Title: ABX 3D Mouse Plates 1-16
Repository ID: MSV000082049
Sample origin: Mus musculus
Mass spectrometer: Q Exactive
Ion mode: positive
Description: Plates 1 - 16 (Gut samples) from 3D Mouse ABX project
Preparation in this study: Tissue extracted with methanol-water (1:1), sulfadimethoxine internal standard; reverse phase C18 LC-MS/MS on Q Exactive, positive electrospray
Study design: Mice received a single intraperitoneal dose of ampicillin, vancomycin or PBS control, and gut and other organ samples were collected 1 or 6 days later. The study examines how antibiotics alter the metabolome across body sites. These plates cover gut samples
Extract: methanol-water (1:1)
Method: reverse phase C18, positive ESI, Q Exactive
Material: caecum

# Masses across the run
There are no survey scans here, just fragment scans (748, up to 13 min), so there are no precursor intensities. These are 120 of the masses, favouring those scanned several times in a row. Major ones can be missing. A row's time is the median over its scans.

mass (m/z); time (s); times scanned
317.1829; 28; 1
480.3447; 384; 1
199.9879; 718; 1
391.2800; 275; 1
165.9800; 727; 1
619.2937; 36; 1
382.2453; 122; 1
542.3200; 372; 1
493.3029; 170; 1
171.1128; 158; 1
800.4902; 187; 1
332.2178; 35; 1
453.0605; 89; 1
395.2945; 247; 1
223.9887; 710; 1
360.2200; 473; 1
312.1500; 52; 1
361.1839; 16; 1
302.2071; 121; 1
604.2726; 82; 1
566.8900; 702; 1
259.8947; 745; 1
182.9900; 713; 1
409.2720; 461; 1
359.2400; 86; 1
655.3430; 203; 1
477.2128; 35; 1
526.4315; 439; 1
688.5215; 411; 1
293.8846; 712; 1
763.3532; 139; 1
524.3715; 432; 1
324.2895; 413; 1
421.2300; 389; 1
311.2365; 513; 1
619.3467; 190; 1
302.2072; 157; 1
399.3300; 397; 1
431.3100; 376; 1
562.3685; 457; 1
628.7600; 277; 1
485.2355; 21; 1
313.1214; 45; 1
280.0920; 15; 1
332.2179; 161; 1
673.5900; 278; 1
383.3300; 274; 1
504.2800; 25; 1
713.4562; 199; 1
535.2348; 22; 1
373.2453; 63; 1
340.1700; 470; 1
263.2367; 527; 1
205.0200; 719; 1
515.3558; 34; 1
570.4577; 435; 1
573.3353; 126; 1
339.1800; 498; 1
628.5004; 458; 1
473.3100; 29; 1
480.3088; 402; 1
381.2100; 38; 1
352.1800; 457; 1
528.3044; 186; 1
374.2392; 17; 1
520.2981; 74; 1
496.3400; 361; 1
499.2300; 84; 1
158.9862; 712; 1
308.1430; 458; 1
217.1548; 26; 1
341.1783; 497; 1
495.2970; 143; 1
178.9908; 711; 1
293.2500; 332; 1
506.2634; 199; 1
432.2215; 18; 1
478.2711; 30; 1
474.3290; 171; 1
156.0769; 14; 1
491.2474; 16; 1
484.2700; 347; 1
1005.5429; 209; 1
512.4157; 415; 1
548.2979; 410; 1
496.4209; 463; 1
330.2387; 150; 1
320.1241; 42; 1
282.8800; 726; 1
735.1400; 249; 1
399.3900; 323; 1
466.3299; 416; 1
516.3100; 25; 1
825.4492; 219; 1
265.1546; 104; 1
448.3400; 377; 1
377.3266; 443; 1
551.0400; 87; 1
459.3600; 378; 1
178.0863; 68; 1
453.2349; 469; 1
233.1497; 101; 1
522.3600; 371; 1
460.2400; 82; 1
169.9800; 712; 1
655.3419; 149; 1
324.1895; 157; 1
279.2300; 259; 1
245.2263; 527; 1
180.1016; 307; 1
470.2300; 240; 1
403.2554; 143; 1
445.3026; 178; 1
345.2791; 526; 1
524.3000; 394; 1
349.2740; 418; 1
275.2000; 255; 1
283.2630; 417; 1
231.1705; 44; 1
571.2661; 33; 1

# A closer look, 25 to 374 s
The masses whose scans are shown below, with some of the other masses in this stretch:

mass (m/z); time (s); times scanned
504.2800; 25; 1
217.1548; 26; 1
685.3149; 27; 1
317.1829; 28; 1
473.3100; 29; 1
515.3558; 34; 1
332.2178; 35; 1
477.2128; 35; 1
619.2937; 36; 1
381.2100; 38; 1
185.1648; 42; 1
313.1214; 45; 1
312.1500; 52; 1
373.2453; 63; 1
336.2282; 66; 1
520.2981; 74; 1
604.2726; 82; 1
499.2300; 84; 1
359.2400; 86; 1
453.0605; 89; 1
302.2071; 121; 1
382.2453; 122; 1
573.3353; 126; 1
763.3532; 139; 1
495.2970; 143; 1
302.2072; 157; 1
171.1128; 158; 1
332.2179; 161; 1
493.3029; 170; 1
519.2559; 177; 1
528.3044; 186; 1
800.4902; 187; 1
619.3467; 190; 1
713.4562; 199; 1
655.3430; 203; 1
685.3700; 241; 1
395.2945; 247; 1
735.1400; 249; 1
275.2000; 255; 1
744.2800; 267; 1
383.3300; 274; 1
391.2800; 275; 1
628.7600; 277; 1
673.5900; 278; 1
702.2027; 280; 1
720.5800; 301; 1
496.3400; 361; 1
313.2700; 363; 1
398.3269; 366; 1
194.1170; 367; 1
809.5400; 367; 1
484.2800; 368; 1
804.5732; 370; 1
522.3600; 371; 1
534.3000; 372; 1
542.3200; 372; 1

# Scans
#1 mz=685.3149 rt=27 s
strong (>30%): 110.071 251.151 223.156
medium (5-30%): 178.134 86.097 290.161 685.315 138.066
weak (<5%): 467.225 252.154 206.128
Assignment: C28H45N8O12+; most likely C28H44N8O12 as [M+H]+. No structure assigned. Estimated probability 0.97.
Peak formulas, by exact mass: 685.315 precursor; 251.151 C12H19N4O2+; 223.156 C11H19N4O+; 178.134 C10H16N3+; 138.066 C6H8N3O+; 110.071 C5H8N3+; 86.097 C5H12N+
Structure candidates for C28H44N8O12 [M+H]+, most likely first: 0.17 CC(C)CC(NC(=O)C(N)Cc1cnc[nH]1)C(=O)NC(C(=O)NC(CC(=O)O)C(=O)NC(C)C(=O)NC(CCC(=O)O)C(=O)O)C(C)O (in silico); 0.83 other

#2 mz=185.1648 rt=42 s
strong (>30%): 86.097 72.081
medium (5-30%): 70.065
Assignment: Composition C10H21N2O+; not identified further. Estimated probability 1.00.
Peak formulas, by exact mass: 86.097 C5H12N+ (loss of C5H9NO); 72.081 C4H10N+; 70.065 C4H8N+

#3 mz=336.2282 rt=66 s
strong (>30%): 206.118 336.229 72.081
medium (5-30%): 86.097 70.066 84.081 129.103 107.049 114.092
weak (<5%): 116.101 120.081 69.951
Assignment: C18H30N3O3+; most likely C18H29N3O3 as [M+H]+. No structure assigned. Estimated probability 0.76.
Peak formulas, by exact mass: 336.229 precursor; 206.118 C12H16NO2+; 120.081 C8H10N+; 114.092 C6H12NO+; 107.049 C7H7O+; 86.097 C5H12N+; 84.081 C5H10N+; 72.081 C4H10N+; 70.066 C4H8N+
Structure candidates for C18H29N3O3 [M+H]+, most likely first: 0.15 CC(=O)NCCCCNCCCNC(=O)CCc1ccc(O)cc1 (in silico); 0.03 CC(=O)NCCCNCCCCNC(=O)CCc1ccc(O)cc1 (in silico); 0.82 other

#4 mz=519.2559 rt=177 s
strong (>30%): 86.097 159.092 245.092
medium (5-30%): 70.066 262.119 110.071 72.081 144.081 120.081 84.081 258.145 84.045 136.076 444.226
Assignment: C24H35N6O7+; most likely C24H34N6O7 as [M+H]+. No structure assigned. Estimated probability 0.98.
Peak formulas, by exact mass: 262.119 C13H16N3O3+; 258.145 C11H20N3O4+; 245.092 C13H13N2O3+; 159.092 C10H11N2+; 144.081 C10H10N+; 136.076 C8H10NO+; 120.081 C8H10N+; 110.071 C5H8N3+; 86.097 C5H12N+; 84.081 C5H10N+; 84.045 C4H6NO+; 72.081 C4H10N+; 70.066 C4H8N+
Structure candidates for C24H34N6O7 [M+H]+, most likely first: 0.17 CC(C)CC(NC(=O)C(CO)NC(=O)CN)C(=O)NC(Cc1c[nH]c2ccccc12)C(=O)NCC(=O)O (in silico); 0.83 other

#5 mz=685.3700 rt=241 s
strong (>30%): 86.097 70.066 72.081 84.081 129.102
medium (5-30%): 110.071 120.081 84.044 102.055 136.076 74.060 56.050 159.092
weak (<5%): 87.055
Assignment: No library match. Tentative formulas, best first: C37H53N2O10+, score 0.17. Small ions: 159.092 C10H11N2+, 136.076 C8H10NO+, 120.081 C8H10N+, 110.071 C5H8N3+, 102.055 C4H8NO2+, 86.097 C5H12N+, 84.081 C5H10N+, 84.044 C4H6NO+, 74.060 C3H8NO+, 72.081 C4H10N+, 70.066 C4H8N+, 56.050 C3H6N+. Possible markers: 120.081 (phenylalanine immonium), 110.071 (histidine immonium), 86.097 (leucine or isoleucine immonium).

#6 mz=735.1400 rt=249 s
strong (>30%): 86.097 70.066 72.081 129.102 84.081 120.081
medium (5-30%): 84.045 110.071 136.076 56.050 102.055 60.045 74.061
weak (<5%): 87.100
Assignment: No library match. Formula: undetermined. Small ions: 136.076 C8H10NO+, 120.081 C8H10N+, 110.071 C5H8N3+, 102.055 C4H8NO2+, 86.097 C5H12N+, 84.081 C5H10N+, 84.045 C4H6NO+, 74.061 C3H8NO+, 72.081 C4H10N+, 70.066 C4H8N+, 60.045 C2H6NO+, 56.050 C3H6N+. Possible markers: 136.076 (tyrosine immonium), 120.081 (phenylalanine immonium), 110.071 (histidine immonium).

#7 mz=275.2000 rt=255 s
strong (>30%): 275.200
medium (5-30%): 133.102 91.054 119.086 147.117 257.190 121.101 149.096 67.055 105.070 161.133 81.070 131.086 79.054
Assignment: [M+H-H2O]+ of FA 18:4;O, C18H28O3; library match, given at the level the spectrum supports. The places of the oxygens and of any double bond are not determined.
Peak formulas, by exact mass: 275.200 precursor; 257.190 C18H25O+ (loss of H2O); 161.133 C12H17+; 149.096 C10H13O+; 147.117 C11H15+; 133.102 C10H13+; 131.086 C10H11+; 121.101 C9H13+; 119.086 C9H11+; 105.070 C8H9+; 91.054 C7H7+; 81.070 C6H9+; 79.054 C6H7+; 67.055 C5H7+

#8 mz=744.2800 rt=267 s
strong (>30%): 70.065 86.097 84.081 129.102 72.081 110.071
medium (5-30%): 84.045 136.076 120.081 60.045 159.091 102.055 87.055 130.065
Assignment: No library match. Formula: undetermined. Small ions: 159.091 C10H11N2+, 136.076 C8H10NO+, 130.065 C9H8N+, 120.081 C8H10N+, 110.071 C5H8N3+, 102.055 C4H8NO2+, 87.055 C3H7N2O+, 86.097 C5H12N+, 84.081 C5H10N+, 84.045 C4H6NO+, 72.081 C4H10N+, 70.065 C4H8N+, 60.045 C2H6NO+. Possible markers: 136.076 (tyrosine immonium), 120.081 (phenylalanine immonium), 110.071 (histidine immonium).

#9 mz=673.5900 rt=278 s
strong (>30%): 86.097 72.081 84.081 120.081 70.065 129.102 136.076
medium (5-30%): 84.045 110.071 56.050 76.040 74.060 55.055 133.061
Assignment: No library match. Tentative formulas, best first: C39H81N2O4S+, score 0.21. Small ions: 136.076 C8H10NO+, 120.081 C8H10N+, 110.071 C5H8N3+, 86.097 C5H12N+, 84.081 C5H10N+, 84.045 C4H6NO+, 76.040 C2H6NO2+, 74.060 C3H8NO+, 72.081 C4H10N+, 70.065 C4H8N+, 56.050 C3H6N+, 55.055 C4H7+. Possible markers: 136.076 (tyrosine immonium), 120.081 (phenylalanine immonium), 110.071 (histidine immonium).

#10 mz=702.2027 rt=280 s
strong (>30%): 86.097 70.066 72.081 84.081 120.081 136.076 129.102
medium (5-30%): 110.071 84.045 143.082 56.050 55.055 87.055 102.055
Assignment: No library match. Formula: undetermined. Small ions: 143.082 C6H11N2O2+, 136.076 C8H10NO+, 120.081 C8H10N+, 110.071 C5H8N3+, 102.055 C4H8NO2+, 87.055 C3H7N2O+, 86.097 C5H12N+, 84.081 C5H10N+, 84.045 C4H6NO+, 72.081 C4H10N+, 70.066 C4H8N+, 56.050 C3H6N+, 55.055 C4H7+. Possible markers: 136.076 (tyrosine immonium), 120.081 (phenylalanine immonium), 110.071 (histidine immonium).

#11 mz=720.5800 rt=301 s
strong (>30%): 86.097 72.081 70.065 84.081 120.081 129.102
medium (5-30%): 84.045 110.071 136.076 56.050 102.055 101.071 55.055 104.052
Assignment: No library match. Formula: undetermined. Small ions: 136.076 C8H10NO+, 120.081 C8H10N+, 110.071 C5H8N3+, 102.055 C4H8NO2+, 101.071 C4H9N2O+, 86.097 C5H12N+, 84.081 C5H10N+, 84.045 C4H6NO+, 72.081 C4H10N+, 70.065 C4H8N+, 56.050 C3H6N+, 55.055 C4H7+. Possible markers: 136.076 (tyrosine immonium), 120.081 (phenylalanine immonium), 110.071 (histidine immonium).

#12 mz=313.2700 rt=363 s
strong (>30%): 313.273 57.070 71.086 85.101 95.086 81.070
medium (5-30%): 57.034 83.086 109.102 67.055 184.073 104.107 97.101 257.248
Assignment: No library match. Formula: undetermined. Small ions: 109.102 C8H13+, 104.107 C5H14NO+, 97.101 C7H13+, 95.086 C7H11+, 85.101 C6H13+, 83.086 C6H11+, 81.070 C6H9+, 71.086 C5H11+, 67.055 C5H7+, 57.070 C4H9+, 57.034 C3H5O+.

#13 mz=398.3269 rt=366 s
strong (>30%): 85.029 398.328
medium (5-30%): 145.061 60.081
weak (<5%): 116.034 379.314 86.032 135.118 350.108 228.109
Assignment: Composition C23H44NO4+; not identified further. A better scan would help confirm this. Estimated probability 0.96.
Peak formulas, by exact mass: 398.328 precursor; 116.034 C4H6NO3+; 85.029 C4H5O2+; 60.081 C3H10N+

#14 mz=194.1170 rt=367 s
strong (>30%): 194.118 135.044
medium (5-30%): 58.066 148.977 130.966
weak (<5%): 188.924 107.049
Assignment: Tentatively (4-carboxyphenyl)methyl-trimethylazanium, C[N+](C)(C)Cc1ccc(C(=O)O)cc1 (C11H16NO2, [M]+). Estimated probability 0.56.
Peak formulas, by exact mass: 194.118 precursor; 135.044 C8H7O2+ (loss of C3H9N); 58.066 C3H8N+
Structure candidates for C11H16NO2 [M]+, most likely first: 0.56 (4-carboxyphenyl)methyl-trimethylazanium, C[N+](C)(C)Cc1ccc(C(=O)O)cc1; 0.06 (3-carboxyphenyl)methyl-trimethylazanium, C[N+](C)(C)Cc1cccc(C(=O)O)c1; 0.38 other

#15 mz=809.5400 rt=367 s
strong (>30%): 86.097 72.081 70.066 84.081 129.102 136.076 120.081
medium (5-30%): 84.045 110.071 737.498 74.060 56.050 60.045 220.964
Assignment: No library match. Formula: undetermined. Small ions: 136.076 C8H10NO+, 120.081 C8H10N+, 110.071 C5H8N3+, 86.097 C5H12N+, 84.081 C5H10N+, 84.045 C4H6NO+, 74.060 C3H8NO+, 72.081 C4H10N+, 70.066 C4H8N+, 60.045 C2H6NO+, 56.050 C3H6N+. Possible markers: 136.076 (tyrosine immonium), 120.081 (phenylalanine immonium), 86.097 (leucine or isoleucine immonium).

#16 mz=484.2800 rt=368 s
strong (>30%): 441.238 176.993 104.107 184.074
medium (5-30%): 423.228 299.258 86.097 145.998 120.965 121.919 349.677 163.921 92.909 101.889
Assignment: A weak lead: LPE O-18:3, C23H44NO6P, [M+Na]+. Estimated probability 0.63.
Peak formulas, by exact mass: 441.238 C21H39NaO6P+ (loss of C2H5N); 423.228 C21H37NaO5P+ (loss of C2H7NO); 299.258 C18H35O3+; 176.993 C3H7NaO5P+; 145.998 C2H6NNaO3P+; 104.107 C5H14NO+; 86.097 C5H12N+

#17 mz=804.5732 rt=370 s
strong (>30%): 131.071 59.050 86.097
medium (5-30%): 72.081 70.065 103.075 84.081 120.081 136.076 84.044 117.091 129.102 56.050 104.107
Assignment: Best ion formula, uncertain: C46H82N3O4S2+. Another ion of the same compound would help confirm this. Estimated probability 0.68.
Peak formulas, by exact mass: 136.076 C8H10NO+; 131.071 C6H11O3+; 120.081 C8H10N+; 117.091 C6H13O2+; 104.107 C5H14NO+; 103.075 C5H11O2+; 86.097 C5H12N+; 84.081 C5H10N+; 84.044 C4H6NO+; 72.081 C4H10N+; 70.065 C4H8N+; 59.050 C3H7O+; 56.050 C3H6N+

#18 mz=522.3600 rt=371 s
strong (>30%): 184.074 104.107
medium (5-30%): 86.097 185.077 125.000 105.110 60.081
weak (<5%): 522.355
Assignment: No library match. Formula: undetermined. Small ions: 104.107 C5H14NO+, 86.097 C5H12N+, 60.081 C3H10N+. Possible markers: 104.107 (choline).

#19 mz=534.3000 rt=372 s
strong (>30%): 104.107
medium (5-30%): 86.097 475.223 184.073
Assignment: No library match. Formula: undetermined. Small ions: 104.107 C5H14NO+, 86.097 C5H12N+. Possible markers: 104.107 (choline).

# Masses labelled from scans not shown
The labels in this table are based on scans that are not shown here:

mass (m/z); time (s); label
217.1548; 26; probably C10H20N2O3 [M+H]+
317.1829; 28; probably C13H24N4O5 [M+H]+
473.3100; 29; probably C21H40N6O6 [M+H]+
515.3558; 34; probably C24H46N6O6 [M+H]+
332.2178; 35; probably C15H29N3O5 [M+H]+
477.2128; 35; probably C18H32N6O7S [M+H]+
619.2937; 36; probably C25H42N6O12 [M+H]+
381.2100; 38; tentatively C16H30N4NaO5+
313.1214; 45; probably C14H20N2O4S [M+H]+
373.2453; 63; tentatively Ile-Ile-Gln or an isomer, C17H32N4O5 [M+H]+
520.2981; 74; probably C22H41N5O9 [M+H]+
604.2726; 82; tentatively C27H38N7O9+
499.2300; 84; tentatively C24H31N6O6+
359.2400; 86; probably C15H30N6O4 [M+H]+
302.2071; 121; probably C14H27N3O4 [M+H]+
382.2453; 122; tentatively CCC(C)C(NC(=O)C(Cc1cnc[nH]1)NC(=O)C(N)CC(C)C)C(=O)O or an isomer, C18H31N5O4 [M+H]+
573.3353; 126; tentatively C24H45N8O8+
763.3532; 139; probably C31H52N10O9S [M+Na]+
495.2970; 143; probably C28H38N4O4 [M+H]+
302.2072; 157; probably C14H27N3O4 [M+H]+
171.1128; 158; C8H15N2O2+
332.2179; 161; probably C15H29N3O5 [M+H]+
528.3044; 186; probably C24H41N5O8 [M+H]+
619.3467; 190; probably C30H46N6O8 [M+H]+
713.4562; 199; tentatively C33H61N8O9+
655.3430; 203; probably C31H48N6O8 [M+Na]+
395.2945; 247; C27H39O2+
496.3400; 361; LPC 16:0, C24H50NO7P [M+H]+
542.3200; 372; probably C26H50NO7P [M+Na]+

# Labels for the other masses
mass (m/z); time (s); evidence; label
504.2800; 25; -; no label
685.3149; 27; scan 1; probably C28H44N8O12 [M+H]+
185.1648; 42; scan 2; C10H21N2O+
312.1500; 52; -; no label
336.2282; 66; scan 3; probably C18H29N3O3 [M+H]+
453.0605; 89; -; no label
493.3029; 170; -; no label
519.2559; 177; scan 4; probably C24H34N6O7 [M+H]+
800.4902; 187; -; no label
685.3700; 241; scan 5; no label
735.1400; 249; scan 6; no label
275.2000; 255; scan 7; putatively FA 18:4;O, C18H28O3 [M+H-H2O]+
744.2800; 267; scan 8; no label
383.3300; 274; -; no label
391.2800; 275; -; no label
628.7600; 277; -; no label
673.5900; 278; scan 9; no label
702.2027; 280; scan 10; no label
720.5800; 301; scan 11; no label
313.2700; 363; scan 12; no label
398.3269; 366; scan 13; probably C23H44NO4+
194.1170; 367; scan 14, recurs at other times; tentatively (4-carboxyphenyl)methyl-trimethylazanium, C11H16NO2 [M]+, usually a lab contaminant (perhaps background, or a peak's tail)
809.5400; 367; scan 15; no label
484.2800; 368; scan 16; tentatively LPE O-18:3, C23H44NO6P [M+Na]+
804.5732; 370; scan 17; tentatively C46H82N3O4S2+
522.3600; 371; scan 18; no label
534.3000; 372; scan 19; no label